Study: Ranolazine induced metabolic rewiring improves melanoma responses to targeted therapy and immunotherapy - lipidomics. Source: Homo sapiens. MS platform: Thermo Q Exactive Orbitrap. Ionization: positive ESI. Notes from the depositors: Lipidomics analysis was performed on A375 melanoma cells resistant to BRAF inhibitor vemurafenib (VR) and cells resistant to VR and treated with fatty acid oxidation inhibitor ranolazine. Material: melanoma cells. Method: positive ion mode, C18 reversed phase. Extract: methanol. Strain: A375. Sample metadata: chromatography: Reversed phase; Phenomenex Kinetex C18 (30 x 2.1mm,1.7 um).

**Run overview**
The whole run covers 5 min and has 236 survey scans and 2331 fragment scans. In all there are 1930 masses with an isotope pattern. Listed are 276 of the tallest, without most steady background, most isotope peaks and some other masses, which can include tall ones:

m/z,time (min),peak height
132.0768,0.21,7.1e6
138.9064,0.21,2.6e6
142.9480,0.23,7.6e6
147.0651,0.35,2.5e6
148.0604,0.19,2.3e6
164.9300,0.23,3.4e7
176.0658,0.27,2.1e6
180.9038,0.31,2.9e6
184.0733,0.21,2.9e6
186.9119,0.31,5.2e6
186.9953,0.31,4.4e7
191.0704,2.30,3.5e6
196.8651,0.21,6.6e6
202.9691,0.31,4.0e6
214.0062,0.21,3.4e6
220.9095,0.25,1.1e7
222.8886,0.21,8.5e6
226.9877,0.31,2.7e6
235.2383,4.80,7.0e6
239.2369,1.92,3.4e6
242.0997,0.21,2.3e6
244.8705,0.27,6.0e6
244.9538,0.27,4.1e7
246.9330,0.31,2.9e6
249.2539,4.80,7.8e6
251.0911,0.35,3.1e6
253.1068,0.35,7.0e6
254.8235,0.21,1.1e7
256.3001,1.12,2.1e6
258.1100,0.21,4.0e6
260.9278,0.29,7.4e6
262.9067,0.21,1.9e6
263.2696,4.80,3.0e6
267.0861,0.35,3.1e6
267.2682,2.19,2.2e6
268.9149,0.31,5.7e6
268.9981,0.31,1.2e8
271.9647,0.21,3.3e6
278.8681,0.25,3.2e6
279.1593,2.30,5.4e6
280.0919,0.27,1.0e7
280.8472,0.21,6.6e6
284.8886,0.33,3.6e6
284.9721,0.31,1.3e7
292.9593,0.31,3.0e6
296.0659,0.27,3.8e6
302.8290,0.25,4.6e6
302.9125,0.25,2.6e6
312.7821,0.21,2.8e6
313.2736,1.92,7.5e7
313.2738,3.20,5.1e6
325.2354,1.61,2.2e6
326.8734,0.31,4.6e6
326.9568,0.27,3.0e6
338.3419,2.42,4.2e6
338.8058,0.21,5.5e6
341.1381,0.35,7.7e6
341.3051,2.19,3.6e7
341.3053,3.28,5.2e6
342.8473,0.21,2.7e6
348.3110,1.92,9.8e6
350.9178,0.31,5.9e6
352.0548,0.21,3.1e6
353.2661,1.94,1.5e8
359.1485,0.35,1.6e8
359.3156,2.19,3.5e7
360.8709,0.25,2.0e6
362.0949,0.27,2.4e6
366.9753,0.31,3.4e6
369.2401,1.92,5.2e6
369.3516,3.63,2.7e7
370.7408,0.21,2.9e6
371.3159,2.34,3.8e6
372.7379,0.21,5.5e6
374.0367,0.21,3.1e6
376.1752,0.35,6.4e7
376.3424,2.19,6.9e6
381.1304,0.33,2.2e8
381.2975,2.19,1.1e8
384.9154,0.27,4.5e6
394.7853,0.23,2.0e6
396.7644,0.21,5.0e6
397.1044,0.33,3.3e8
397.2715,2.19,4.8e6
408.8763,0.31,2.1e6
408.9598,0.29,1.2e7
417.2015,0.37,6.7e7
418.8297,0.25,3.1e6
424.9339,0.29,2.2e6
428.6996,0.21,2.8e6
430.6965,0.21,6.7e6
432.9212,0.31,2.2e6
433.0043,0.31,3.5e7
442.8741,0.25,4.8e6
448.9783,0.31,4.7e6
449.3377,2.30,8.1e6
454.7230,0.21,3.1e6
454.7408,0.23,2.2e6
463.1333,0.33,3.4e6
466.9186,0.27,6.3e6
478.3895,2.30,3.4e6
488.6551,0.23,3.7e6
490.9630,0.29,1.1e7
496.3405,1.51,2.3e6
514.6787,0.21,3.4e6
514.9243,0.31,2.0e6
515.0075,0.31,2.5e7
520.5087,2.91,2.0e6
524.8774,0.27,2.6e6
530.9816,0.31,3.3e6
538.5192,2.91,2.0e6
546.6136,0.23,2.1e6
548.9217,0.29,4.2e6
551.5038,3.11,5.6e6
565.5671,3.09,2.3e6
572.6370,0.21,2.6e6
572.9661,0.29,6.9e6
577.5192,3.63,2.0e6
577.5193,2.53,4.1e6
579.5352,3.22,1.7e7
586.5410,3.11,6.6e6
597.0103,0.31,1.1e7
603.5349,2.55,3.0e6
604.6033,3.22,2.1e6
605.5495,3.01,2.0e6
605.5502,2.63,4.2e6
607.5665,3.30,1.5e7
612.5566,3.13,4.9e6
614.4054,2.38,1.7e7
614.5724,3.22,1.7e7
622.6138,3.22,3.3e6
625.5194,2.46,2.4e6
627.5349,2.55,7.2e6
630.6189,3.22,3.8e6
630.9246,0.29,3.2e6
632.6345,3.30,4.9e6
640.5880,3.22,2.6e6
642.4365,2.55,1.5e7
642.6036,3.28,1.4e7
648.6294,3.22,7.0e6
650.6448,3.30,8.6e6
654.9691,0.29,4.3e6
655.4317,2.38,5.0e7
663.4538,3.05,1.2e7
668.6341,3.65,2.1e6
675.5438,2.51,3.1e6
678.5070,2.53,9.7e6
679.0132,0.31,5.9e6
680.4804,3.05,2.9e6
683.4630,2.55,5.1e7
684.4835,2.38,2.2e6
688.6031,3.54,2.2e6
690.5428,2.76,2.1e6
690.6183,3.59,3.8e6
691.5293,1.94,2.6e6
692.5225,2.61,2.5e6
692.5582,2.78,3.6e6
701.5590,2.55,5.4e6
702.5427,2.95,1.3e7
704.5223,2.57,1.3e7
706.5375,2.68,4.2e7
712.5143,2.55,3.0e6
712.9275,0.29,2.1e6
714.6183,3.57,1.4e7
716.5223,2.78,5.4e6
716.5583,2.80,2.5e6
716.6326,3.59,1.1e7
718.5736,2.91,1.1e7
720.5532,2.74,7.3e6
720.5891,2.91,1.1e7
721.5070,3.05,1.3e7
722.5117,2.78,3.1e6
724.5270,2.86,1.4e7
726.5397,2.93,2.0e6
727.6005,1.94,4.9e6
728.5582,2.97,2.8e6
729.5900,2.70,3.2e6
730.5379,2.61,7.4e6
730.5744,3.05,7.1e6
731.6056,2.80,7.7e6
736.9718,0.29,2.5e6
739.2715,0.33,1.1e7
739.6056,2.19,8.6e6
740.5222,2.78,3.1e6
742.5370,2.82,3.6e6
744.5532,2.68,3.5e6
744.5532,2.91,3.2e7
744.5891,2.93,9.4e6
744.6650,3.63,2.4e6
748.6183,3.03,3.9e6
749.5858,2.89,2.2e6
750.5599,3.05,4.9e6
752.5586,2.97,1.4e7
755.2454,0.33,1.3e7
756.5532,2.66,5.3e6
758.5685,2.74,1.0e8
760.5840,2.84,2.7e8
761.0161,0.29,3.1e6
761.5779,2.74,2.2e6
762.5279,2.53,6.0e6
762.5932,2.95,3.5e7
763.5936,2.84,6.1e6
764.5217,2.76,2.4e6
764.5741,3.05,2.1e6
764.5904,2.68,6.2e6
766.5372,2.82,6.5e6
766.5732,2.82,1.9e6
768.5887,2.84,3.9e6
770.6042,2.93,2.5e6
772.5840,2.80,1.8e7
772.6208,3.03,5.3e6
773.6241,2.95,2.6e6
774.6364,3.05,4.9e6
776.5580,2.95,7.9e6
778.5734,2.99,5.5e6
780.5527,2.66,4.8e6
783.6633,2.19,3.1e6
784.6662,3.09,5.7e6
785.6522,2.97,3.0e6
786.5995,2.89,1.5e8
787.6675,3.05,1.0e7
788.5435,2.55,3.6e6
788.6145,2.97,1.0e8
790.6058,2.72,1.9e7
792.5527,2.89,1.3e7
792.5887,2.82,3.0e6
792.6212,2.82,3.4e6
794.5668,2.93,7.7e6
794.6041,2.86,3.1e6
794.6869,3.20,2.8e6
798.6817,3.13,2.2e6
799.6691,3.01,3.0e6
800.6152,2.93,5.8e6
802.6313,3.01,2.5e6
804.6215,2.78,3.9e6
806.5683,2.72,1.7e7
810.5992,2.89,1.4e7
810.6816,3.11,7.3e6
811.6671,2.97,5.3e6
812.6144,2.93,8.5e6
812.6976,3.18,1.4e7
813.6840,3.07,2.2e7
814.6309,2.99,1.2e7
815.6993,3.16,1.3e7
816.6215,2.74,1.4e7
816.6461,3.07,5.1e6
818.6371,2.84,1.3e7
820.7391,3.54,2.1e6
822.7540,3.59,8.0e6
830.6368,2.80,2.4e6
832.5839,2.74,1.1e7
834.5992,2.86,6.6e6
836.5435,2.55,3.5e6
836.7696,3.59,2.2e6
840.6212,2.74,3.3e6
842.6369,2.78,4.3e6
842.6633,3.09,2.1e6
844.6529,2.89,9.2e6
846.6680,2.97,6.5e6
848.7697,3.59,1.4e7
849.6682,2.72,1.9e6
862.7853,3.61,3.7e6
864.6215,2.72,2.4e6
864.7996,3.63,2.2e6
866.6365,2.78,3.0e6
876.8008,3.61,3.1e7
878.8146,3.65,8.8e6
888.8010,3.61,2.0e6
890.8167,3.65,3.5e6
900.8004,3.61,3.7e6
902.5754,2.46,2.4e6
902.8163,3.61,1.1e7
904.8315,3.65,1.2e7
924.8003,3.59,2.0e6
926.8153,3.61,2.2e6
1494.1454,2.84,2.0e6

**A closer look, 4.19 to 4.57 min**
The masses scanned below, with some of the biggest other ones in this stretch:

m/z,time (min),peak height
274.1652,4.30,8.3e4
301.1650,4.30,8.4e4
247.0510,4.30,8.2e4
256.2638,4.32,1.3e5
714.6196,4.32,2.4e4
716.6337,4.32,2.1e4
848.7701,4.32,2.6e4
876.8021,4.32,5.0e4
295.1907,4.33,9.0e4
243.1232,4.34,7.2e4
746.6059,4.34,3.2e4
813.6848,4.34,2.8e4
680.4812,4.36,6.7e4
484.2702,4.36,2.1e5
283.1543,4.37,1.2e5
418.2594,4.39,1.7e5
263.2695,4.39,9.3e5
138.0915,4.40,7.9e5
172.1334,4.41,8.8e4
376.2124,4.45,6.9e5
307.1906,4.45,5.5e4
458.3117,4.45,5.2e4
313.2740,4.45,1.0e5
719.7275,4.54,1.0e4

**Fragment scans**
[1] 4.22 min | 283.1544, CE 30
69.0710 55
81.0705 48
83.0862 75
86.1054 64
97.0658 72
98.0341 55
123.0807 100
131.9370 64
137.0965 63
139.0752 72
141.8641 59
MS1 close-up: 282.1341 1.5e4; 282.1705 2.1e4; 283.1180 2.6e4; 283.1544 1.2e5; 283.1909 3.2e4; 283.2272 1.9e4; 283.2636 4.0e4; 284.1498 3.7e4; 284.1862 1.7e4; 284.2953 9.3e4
Ion formula probably C15H23O5+. A better scan would help confirm this. The spectrum may be mixed.
Annotated peaks: 69.0710: C5H9+; 81.0705: C6H9+; 83.0862: C6H11+; 97.0658: C6H9O+; 123.0807: C8H11O+; 137.0965: C9H13O+; 139.0752: C8H11O2+

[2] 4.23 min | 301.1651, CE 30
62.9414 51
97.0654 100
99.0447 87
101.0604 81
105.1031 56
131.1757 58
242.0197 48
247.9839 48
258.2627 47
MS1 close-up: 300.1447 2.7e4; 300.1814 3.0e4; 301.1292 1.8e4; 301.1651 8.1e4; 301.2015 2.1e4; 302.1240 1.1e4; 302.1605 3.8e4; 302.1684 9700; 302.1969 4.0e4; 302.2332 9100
Ion formula probably C15H25O6+. Another ion of the same compound would help confirm this. Much of the strong signal is not assigned to this ion.

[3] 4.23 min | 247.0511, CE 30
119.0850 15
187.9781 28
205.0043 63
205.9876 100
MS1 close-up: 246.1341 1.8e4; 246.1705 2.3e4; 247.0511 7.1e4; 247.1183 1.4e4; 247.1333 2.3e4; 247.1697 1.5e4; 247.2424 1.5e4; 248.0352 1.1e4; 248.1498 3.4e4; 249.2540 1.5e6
Reads as inorganic or metal-containing ion. The spectrum may be mixed.

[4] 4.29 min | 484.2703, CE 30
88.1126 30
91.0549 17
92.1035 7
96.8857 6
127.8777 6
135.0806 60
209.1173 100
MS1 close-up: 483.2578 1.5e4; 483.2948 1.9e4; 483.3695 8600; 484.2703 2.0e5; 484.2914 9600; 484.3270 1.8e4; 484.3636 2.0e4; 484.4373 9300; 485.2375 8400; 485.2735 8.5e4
Ion formula probably C28H38NO6+. Another ion of the same compound would help confirm this.
Annotated peaks: 88.1126: C5H14N+; 91.0549: C7H7+; 135.0806: C9H11O+

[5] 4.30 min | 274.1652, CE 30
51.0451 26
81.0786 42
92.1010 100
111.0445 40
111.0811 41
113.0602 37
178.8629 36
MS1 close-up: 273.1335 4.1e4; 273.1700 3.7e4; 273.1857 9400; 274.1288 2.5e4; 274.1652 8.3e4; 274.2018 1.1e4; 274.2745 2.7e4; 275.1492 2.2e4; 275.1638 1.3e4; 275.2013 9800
Ion formula probably C13H24NO5+. A better scan would help confirm this. The spectrum may be mixed.

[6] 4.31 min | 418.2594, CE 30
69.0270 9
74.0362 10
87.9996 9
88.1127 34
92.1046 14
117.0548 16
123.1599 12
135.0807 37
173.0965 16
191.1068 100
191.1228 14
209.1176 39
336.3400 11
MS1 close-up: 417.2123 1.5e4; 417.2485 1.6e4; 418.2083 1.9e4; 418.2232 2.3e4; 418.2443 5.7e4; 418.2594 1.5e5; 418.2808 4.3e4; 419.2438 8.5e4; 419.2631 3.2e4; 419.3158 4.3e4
The ion is C24H36NO5+. Class: Benzene and substituted derivatives.
Annotated peaks: 117.0548: C5H9O3+; 135.0807: C9H11O+; 173.0965: C12H13O+; 191.1068: C12H15O2+; 209.1176: C12H17O3+

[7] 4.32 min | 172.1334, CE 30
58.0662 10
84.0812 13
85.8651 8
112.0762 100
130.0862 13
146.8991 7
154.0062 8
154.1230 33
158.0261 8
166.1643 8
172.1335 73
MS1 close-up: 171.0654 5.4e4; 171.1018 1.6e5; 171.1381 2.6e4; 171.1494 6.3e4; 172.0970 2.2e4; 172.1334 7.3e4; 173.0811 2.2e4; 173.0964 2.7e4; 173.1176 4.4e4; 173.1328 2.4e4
Ion C9H18NO2+, likely [M+H]+ of C9H17NO2; structure open.
Annotated peaks: 58.0662: C3H8N+; 84.0812: C5H10N+; 112.0762: C6H10NO+; 130.0862: C6H12NO2+; 154.1230: C9H16NO+; 172.1335: precursor

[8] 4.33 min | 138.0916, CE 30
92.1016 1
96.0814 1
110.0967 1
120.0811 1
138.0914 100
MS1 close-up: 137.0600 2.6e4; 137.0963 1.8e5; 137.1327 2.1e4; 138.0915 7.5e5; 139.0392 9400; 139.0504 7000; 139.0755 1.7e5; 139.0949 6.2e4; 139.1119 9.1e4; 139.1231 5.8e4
The ion is C8H12NO+.
Annotated peaks: 96.0814: C6H10N+; 110.0967: C7H12N+; 120.0811: C8H10N+; 138.0914: precursor

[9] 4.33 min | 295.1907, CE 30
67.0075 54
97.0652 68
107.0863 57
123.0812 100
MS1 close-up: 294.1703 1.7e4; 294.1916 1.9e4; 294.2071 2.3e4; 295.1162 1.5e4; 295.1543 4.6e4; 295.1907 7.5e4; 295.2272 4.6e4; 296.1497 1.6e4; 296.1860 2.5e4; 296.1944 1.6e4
Ion formula probably C17H27O4+. The spectrum may be mixed.
Annotated peaks: 97.0652: C6H9O+; 107.0863: C8H11+; 123.0812: C8H11O+
Possible structures for C17H26O4 [M+H]+ (probability): CC(=O)OC1CC2OC2(C)CC2OC2C(C)(C)CC=C1C, p=28%; CC1CC2(C)OC2CC1C(=O)OCC1CCC2(C)OC2C1, p=4%; something else, p=68%

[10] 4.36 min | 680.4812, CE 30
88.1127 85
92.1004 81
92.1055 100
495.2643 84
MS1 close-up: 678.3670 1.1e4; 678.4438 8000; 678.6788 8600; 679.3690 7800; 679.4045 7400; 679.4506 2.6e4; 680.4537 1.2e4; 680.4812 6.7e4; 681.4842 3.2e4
The ion is C42H67NO4P+. Another ion of the same compound would help confirm this. Much of the strong signal is not assigned to this ion.

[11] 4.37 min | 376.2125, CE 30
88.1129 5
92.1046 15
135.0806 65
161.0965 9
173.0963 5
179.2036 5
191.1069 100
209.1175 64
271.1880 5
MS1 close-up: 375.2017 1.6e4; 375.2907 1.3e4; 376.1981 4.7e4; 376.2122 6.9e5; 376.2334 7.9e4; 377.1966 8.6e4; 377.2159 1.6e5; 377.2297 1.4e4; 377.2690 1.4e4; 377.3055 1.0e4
The ion is C21H30NO5+. Class: Benzene and substituted derivatives.
Annotated peaks: 135.0806: C9H11O+; 161.0965: C11H13O+; 173.0963: C12H13O+; 191.1069: C12H15O2+; 209.1175: C12H17O3+

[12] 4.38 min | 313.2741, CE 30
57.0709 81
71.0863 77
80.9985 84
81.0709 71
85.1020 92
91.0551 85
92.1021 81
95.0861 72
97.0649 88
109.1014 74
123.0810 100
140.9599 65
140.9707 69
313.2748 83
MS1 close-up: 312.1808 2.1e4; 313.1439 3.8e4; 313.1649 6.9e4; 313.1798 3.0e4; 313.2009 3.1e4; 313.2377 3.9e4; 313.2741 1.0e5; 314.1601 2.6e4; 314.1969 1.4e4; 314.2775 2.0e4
Ion C19H37O3+, likely [M+H]+ of C19H36O3; structure open. The spectrum may be mixed.
Annotated peaks: 57.0709: C4H9+; 71.0863: C5H11+; 81.0709: C6H9+; 85.1020: C6H13+; 91.0551: C7H7+; 95.0861: C7H11+; 97.0649: C6H9O+; 109.1014: C8H13+; 123.0810: C8H11O+; 313.2748: precursor

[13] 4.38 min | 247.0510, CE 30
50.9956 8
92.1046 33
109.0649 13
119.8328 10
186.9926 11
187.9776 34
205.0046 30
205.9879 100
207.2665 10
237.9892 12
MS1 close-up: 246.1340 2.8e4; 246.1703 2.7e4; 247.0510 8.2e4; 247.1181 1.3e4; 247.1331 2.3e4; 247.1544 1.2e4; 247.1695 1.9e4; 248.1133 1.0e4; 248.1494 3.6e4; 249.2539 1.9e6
Reads as inorganic or metal-containing ion. The spectrum may be mixed.

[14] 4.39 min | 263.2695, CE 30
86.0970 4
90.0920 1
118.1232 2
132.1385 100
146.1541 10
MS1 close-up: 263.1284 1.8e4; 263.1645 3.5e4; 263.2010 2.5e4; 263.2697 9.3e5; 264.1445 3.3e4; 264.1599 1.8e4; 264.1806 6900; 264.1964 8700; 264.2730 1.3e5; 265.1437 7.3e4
The ion at 132.1385 would be the monomer if this is a proton-bound dimer. Fragments with one fitting formula: 146.1541 C8H20NO+, 132.1385 C7H18NO+.

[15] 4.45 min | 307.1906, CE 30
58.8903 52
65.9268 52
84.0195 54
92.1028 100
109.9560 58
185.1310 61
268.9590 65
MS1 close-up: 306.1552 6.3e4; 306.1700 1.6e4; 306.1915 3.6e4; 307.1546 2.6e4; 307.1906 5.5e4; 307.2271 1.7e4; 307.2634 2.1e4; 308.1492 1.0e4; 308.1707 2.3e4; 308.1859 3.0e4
Ion formula probably C18H27O4+. A better scan would help confirm this. Much of the strong signal is not assigned to this ion. The spectrum may be mixed.

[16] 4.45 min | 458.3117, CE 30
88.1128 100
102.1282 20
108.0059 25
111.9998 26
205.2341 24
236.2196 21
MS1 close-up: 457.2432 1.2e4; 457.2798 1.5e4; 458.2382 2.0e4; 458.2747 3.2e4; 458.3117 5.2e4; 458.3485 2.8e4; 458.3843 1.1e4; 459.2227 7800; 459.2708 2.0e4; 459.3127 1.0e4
Fragments with one fitting formula: 102.1282 C6H16N+, 88.1128 C5H14N+. The spectrum may be mixed.

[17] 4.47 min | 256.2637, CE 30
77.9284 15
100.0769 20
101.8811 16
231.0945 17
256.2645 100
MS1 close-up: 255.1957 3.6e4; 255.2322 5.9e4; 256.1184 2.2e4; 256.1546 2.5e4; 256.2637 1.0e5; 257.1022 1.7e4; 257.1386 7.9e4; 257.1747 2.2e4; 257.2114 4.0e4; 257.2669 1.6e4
Ion formula probably C16H34NO+.

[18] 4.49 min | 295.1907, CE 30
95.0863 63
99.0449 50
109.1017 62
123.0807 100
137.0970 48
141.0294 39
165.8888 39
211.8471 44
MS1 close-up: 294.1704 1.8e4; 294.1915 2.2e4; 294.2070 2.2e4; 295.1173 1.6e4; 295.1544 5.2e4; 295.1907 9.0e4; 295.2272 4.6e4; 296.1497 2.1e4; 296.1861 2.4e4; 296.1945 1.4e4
The ion is C17H27O4+.
Annotated peaks: 95.0863: C7H11+; 99.0449: C5H7O2+; 109.1017: C8H13+; 123.0807: C8H11O+; 137.0970: C9H13O+
Possible structures (probability): Phytuberin, CC(=O)OC(C)(C)C1CCC2(C)COC3(C)C=COC23C1 as [M+H]+, p=27%; Methynolide, CCC1OC(=O)C(C)C(O)C(C)CC(C)C(=O)C=CC1(C)O as [M+H-H2O]+, p=4%; something else, p=69%

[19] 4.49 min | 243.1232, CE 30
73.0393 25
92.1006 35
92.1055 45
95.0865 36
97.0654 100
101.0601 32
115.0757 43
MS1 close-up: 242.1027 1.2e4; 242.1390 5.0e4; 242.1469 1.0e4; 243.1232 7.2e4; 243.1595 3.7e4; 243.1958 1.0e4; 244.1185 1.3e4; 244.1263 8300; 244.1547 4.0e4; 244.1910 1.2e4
Ion formula probably C12H19O5+. Another ion of the same compound would help confirm this. The spectrum may be mixed.
Annotated peaks: 95.0865: C7H11+; 97.0654: C6H9O+; 101.0601: C5H9O2+; 115.0757: C6H11O2+

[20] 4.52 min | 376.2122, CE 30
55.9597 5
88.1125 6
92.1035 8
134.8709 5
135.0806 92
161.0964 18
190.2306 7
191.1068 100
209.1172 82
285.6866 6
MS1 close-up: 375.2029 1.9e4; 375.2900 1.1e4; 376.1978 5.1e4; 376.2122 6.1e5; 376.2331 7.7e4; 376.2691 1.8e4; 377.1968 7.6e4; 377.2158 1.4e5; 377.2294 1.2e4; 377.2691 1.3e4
Likely Bisphenol A (2,3-dihydroxypropyl) glycidyl ether, CC(C)(c1ccc(OCC(O)CO)cc1)c1ccc(OCC2CO2)cc1 (C21H26O5, [M+NH4]+). Class: Benzene and substituted derivatives.
Annotated peaks: 135.0806: C9H11O+; 161.0964: C11H13O+; 191.1068: C12H15O2+ (*C(C)(C)c1ccc(OCC2CO2)cc1)
Possible structures for C21H26O5 [M+NH4]+ (probability): Bisphenol A (2,3-dihydroxypropyl) glycidyl ether, CC(C)(c1ccc(OCC(O)CO)cc1)c1ccc(OCC2CO2)cc1, p=88%; something else, p=12%

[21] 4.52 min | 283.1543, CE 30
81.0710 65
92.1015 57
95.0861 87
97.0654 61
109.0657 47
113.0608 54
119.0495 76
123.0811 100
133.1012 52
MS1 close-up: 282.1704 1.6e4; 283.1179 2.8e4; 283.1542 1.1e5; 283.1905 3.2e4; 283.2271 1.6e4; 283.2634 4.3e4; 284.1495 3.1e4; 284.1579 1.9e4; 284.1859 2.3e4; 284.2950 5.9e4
Ion formula probably C15H23O5+. The spectrum may be mixed.
Annotated peaks: 81.0710: C6H9+; 95.0861: C7H11+; 97.0654: C6H9O+; 109.0657: C7H9O+; 113.0608: C6H9O2+; 119.0495: C8H7O+; 123.0811: C8H11O+; 133.1012: C10H13+

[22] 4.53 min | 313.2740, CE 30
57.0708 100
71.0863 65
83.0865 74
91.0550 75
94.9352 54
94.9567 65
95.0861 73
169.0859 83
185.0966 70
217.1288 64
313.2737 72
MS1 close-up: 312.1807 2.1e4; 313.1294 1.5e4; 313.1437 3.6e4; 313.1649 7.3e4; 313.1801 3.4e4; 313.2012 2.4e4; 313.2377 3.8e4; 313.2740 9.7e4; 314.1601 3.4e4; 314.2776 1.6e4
Ion formula probably C19H37O3+. The spectrum may be mixed.
Annotated peaks: 57.0708: C4H9+; 71.0863: C5H11+; 83.0865: C6H11+; 91.0550: C7H7+; 95.0861: C7H11+; 313.2737: precursor
Possible structures for C19H36O3 [M+H]+ (probability): Octadecanoic acid, 8-oxo-, methyl ester, CCCCCCCCCCC(=O)CCCCCCC(=O)OC, p=14%; something else, p=86%

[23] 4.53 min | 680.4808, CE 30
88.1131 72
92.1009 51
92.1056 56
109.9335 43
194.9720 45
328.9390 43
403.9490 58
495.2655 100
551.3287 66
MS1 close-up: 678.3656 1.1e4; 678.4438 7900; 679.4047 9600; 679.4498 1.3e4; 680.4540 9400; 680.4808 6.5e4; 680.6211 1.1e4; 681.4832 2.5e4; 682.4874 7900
The ion is C42H67NO4P+. Another ion of the same compound would help confirm this.

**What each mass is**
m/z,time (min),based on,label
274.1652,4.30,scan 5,tentatively C13H24NO5+ (the spectrum may be mixed)
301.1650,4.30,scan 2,tentatively C15H25O6+ (the spectrum may be mixed)
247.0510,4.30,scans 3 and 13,probably an inorganic or metal-containing ion
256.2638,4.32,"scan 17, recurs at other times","tentatively C16H34NO+ (perhaps background, or a peak's tail)"
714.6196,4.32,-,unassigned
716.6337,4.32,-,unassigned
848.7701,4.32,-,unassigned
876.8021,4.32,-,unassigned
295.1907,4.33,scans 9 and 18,tentatively C17H27O4+ (the spectrum may be mixed)
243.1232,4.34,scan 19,tentatively C12H19O5+ (the spectrum may be mixed)
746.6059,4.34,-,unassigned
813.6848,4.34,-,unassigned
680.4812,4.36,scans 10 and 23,probably C42H67NO4P+ (the spectrum may be mixed)
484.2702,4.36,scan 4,tentatively C28H38NO6+
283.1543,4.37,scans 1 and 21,tentatively C15H23O5+ (the spectrum may be mixed)
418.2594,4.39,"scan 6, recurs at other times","C24H36NO5+ (perhaps background, or a peak's tail)"
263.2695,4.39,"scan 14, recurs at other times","unassigned (perhaps background, or a peak's tail)"
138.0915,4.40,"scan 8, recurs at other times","C8H12NO+ (perhaps background, or a peak's tail)"
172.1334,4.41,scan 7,probably C9H17NO2 [M+H]+
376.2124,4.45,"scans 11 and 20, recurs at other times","likely Bisphenol A (2,3-dihydroxypropyl) glycidyl ether, C21H26O5 [M+NH4]+, usually a lab contaminant (perhaps background, or a peak's tail)"
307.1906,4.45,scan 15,tentatively C18H27O4+ (the spectrum may be mixed)
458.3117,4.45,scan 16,unassigned
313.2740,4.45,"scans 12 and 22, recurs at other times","probably C19H36O3 [M+H]+ (the spectrum may be mixed) (perhaps background, or a peak's tail)"
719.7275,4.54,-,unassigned